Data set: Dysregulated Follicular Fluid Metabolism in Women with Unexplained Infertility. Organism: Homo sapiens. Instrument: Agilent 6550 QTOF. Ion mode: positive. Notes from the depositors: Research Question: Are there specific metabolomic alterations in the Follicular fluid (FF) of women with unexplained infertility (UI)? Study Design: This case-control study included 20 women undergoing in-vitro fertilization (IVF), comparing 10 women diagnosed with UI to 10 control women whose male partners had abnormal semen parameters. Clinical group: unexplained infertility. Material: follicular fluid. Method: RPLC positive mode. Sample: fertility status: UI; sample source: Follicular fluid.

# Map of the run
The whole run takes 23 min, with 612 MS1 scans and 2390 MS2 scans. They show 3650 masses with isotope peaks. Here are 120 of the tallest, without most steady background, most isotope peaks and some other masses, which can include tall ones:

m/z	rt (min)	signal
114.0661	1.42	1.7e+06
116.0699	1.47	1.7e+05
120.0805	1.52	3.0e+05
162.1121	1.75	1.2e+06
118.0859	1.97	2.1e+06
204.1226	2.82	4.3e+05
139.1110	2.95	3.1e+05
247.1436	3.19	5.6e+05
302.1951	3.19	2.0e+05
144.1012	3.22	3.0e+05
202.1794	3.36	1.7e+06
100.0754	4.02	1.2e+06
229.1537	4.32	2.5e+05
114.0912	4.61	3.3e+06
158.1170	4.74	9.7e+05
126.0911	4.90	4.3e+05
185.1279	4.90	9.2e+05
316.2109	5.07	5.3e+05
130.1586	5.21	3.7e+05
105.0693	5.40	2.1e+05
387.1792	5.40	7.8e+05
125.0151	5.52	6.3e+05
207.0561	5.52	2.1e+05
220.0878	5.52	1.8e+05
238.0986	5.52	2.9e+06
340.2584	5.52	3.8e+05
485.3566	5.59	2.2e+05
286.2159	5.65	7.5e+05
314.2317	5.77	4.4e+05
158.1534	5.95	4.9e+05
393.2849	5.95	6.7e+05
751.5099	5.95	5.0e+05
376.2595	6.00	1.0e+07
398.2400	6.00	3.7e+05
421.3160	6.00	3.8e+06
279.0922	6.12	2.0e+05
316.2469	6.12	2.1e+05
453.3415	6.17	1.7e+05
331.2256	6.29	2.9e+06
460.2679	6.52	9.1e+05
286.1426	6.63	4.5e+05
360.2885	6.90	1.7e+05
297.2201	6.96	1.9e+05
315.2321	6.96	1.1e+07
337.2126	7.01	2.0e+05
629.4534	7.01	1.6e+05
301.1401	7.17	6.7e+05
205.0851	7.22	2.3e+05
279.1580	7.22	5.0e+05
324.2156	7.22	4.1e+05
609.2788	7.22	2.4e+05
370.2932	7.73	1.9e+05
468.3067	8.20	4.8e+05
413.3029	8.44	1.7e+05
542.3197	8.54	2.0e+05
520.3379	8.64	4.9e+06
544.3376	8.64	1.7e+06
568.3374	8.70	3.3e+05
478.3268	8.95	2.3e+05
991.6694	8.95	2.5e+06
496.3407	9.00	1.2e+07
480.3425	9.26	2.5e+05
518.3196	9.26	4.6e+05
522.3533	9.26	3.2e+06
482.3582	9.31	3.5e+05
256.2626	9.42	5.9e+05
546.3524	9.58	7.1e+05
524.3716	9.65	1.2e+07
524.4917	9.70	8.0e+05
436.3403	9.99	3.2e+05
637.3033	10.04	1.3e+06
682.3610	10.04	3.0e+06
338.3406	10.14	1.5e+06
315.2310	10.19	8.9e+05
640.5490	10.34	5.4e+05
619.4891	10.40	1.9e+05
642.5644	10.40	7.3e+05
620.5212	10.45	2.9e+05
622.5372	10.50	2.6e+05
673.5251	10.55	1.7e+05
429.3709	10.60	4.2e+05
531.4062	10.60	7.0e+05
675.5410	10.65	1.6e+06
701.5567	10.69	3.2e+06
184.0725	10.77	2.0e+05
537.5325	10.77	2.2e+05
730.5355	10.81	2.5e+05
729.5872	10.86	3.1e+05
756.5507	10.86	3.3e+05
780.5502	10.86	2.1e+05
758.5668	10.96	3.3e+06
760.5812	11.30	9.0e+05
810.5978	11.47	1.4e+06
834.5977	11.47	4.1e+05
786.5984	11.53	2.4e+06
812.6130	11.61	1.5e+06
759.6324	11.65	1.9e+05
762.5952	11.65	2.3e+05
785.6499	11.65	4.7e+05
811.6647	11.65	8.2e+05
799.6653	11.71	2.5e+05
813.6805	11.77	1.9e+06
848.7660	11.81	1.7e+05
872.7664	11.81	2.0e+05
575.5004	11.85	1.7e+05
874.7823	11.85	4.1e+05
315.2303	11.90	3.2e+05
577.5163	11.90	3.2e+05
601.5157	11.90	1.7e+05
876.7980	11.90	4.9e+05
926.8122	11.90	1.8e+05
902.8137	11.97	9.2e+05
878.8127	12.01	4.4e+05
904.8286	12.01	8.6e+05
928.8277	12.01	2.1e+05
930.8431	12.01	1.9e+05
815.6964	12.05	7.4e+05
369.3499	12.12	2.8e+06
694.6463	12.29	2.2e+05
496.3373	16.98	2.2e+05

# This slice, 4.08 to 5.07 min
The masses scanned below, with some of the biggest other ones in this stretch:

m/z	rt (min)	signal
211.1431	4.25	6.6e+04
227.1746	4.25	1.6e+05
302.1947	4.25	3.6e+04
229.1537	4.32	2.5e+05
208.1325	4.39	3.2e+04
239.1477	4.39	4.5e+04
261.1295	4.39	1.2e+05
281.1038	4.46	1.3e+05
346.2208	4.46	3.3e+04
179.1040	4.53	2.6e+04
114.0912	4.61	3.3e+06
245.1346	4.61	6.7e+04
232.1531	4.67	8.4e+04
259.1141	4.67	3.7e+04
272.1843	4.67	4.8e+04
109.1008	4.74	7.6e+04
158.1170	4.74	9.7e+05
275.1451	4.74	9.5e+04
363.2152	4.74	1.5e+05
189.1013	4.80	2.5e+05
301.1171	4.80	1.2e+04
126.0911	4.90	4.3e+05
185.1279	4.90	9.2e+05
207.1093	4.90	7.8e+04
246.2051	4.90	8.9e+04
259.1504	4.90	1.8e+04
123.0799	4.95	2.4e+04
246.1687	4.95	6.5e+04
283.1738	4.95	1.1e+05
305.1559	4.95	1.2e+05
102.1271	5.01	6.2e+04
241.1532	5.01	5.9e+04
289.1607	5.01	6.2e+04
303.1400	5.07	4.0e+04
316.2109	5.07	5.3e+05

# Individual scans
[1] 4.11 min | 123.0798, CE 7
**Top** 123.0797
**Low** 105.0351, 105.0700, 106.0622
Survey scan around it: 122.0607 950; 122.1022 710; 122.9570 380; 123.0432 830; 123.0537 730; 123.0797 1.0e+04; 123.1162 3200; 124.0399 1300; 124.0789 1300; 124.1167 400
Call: Ion C8H11O+, likely [M+H]+ of C8H10O; structure open.

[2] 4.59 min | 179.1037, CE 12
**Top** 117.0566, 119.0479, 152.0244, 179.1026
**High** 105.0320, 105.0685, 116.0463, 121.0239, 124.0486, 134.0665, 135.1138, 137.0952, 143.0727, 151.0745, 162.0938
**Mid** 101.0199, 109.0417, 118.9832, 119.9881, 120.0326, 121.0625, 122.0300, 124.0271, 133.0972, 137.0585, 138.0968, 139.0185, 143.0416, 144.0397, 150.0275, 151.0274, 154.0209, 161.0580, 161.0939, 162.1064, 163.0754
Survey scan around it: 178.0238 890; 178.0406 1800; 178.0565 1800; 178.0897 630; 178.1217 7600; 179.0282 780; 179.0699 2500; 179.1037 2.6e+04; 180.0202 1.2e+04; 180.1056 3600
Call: Losses from the precursor: H2O to 161.0939, CO2 to 135.1138. By mass alone: 137.0952 C9H13O+.

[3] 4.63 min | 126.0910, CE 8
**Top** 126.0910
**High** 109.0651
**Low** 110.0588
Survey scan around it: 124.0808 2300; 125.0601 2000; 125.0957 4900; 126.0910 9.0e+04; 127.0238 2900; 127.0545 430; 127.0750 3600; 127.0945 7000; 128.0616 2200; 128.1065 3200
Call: Composition C7H12NO+; not identified further. This scan alone may not settle the call. Estimated probability 0.94.
Fragment ions: 109.0651 C7H9O+ loss of NH3 | 126.0910 precursor

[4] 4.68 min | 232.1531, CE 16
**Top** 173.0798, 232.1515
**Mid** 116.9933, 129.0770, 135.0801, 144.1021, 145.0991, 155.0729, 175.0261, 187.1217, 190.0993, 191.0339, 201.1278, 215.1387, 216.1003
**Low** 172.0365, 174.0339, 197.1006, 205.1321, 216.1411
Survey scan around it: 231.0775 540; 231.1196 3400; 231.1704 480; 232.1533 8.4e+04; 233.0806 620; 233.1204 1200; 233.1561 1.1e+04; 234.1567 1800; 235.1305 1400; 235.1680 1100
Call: Formula candidates: C11H22NO4+ 0.14. Losses from the precursor: C3H9N to 173.0798.

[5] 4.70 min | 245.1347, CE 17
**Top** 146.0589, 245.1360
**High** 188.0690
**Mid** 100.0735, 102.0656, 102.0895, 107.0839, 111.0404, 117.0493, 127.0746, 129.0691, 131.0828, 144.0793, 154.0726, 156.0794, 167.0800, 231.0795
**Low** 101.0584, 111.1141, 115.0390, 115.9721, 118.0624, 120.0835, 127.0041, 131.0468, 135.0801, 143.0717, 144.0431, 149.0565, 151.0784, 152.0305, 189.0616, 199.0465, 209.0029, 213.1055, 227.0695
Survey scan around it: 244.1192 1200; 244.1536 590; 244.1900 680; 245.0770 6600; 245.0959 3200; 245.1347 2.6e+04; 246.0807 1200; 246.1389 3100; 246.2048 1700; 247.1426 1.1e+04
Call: By mass alone: 129.0691 C10H9+, 102.0656 C3H8N3O+.

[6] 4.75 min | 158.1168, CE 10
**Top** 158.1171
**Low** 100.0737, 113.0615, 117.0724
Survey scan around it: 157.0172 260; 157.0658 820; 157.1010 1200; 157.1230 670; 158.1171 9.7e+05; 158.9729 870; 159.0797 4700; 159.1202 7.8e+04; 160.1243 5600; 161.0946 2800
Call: Composition C8H16NO2+; not identified further. This scan alone may not settle the call.

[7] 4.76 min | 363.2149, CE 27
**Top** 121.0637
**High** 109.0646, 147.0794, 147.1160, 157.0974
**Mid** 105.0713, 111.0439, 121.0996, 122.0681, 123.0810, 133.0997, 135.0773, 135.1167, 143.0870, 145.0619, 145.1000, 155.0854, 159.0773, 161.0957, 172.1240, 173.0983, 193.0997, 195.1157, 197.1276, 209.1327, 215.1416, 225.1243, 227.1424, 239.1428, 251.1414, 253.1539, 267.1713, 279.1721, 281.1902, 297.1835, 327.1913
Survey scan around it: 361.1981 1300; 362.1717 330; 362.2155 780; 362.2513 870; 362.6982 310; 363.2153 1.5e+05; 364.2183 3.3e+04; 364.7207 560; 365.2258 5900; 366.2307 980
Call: Ion C21H31O5+, likely [M+H]+ of C21H30O5; structure open. Estimated probability 0.99. Likely class: Steroids and steroid derivatives.
Structure candidates for C21H30O5 [M+H]+, most likely first: 0.18 CC12CCC(=O)C=C1CCC1C2C(=O)CC2(C)C1CCC2(O)C(O)CO | 0.08 18-hydroxycorticosterone, CC12CCC(=O)C=C1CCC1C2C(O)CC2(CO)C(C(=O)CO)CCC12 | 0.03 6-Hydroxycorticosterone, CC12CCC(=O)C=C1C(O)CC1C2C(O)CC2(C)C(C(=O)CO)CCC12 | 0.03 CC1CC(=O)C=C2CCC3C(C(O)CC4(C)C3CCC4(O)C(=O)CO)C21 | 0.68 something else
Fragment ions: 109.0646 C7H9O+ | 111.0439 C6H7O2+ | 121.0637 C8H9O+ | 121.0996 C9H13+ | 133.0997 C10H13+ | 135.1167 C10H15+ | 145.1000 C11H13+ | 147.0794 C10H11O+ | 147.1160 C11H15+ | 155.0854 C12H11+ | 161.0957 C11H13O+ | 172.1240 C13H16+• | 193.0997 C15H13+ | 195.1157 C15H15+ | 215.1416 C15H19O+ | 227.1424 C16H19O+ | 251.1414 C18H19O+ | 279.1721 C20H23O+ | 297.1835 C20H25O2+

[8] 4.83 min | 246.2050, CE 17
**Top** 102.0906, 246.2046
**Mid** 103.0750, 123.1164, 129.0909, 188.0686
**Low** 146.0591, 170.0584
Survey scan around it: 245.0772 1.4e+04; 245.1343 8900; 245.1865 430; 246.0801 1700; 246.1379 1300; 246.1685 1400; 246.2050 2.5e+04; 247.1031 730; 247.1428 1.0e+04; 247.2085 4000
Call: [M+H]+ of C13H27NO3; best candidate, uncertain: CC1(C)CC(OCCO)CC(C)(C)N1CCO. Estimated probability 0.51.
Structure candidates for C13H27NO3 [M+H]+, most likely first: 0.51 CC1(C)CC(OCCO)CC(C)(C)N1CCO | 0.49 something else
Fragment ions: 102.0906 C5H12NO+ | 103.0750 C5H11O2+ | 123.1164 C9H15+ | 129.0909 C7H13O2+ | 246.2046 precursor

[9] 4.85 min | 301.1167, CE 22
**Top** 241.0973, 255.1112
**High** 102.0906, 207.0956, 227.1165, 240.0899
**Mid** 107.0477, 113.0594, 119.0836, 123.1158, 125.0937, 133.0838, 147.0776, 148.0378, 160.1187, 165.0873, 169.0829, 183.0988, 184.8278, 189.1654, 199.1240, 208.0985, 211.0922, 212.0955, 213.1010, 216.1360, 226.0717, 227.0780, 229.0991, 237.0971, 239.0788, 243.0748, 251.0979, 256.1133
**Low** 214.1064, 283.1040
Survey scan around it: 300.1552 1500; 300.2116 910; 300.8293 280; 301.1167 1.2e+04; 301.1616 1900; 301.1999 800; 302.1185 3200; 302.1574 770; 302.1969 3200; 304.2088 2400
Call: Ion C16H17N2O4+, likely [M+H]+ of C16H16N2O4; structure open.

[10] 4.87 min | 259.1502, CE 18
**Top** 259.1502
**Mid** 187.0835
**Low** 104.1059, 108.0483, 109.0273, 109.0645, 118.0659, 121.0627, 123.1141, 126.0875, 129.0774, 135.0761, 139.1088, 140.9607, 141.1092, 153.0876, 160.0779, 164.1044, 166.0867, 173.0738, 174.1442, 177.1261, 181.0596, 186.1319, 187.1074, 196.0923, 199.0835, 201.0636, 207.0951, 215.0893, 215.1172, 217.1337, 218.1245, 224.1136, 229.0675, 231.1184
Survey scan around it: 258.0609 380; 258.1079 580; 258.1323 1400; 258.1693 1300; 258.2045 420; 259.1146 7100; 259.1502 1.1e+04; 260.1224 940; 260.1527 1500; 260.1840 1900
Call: Losses from the precursor: C2H4 to 231.1184, H2O + NH3 to 224.1136. By mass alone: 104.1059 C5H14NO+.

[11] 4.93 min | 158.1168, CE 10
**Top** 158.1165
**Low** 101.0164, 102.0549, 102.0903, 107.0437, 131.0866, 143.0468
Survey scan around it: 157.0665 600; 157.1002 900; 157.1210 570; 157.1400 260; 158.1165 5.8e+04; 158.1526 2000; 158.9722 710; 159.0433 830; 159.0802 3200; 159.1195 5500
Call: Best ion formula, uncertain: C8H16NO2+.

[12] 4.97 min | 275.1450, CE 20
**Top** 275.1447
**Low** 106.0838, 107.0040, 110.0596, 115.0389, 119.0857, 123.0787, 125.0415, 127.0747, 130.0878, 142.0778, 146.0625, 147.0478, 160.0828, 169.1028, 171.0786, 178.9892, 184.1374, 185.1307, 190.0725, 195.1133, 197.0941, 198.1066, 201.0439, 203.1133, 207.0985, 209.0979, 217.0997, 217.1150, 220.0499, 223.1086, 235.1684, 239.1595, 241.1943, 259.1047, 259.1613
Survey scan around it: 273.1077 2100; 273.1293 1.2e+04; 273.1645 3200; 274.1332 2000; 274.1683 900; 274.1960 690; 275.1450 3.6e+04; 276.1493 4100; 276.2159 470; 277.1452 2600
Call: No confident match or formula.

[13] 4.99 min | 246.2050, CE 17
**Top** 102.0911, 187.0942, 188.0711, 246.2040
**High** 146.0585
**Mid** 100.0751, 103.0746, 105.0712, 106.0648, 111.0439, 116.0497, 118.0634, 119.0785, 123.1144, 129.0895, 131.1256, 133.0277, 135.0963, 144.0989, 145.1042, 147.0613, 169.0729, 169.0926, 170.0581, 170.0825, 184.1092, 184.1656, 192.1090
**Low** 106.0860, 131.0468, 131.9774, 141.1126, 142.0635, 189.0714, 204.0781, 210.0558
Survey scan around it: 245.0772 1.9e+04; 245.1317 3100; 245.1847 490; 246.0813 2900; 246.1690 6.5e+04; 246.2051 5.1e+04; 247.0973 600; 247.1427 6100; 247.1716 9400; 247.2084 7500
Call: Best ion formula, uncertain: C13H28NO3+. The spectrum may be mixed.

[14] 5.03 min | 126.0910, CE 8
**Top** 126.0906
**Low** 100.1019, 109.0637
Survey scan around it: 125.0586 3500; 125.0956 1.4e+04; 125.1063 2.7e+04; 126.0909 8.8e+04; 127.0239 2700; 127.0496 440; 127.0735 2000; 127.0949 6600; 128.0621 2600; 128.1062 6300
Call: Composition C7H12NO+; not identified further. This scan alone may not settle the call. Estimated probability 0.92.
Fragment ions: 109.0637 C7H9O+ loss of NH3 | 126.0906 precursor

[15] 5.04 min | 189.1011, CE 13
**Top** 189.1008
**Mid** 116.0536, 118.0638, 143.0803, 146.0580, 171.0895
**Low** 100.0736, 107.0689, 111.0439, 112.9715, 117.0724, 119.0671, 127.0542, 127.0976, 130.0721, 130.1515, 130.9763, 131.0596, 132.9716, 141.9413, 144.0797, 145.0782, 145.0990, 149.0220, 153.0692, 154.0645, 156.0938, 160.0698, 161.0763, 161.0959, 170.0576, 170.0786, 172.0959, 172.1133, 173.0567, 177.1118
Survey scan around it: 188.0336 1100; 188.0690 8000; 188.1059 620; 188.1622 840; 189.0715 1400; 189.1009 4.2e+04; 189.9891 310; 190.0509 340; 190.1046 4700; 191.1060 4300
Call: Best ion formula, uncertain: C11H13N2O+.

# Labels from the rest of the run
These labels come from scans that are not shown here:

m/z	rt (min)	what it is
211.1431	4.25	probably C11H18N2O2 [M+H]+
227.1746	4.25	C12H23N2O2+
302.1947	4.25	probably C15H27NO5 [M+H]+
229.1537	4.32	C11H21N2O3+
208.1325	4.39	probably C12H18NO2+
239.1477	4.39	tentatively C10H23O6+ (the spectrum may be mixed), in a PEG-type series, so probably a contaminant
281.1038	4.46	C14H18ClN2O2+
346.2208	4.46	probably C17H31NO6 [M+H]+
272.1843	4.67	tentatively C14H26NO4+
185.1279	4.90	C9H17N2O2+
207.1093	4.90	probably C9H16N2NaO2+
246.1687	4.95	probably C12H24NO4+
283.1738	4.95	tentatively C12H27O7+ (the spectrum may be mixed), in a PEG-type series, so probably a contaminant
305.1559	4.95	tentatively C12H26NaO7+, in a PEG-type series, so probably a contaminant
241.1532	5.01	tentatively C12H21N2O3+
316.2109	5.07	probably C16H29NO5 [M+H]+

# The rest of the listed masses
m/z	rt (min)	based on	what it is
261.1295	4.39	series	probably an ethoxylated polymer, one of a series with steps of C2H4O
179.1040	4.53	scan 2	no label
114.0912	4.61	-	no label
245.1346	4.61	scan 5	no label
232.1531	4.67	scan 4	no label
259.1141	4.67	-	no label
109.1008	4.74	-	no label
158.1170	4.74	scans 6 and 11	probably C8H16NO2+
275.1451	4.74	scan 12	no label
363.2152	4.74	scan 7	probably C21H30O5 [M+H]+
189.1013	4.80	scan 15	tentatively C11H13N2O+
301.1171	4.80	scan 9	probably C16H16N2O4 [M+H]+
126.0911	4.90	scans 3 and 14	probably C7H12NO+
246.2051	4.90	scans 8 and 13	tentatively CC1(C)CC(OCCO)CC(C)(C)N1CCO, C13H27NO3 [M+H]+, usually a lab contaminant
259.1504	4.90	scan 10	no label
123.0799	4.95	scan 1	probably C8H10O [M+H]+
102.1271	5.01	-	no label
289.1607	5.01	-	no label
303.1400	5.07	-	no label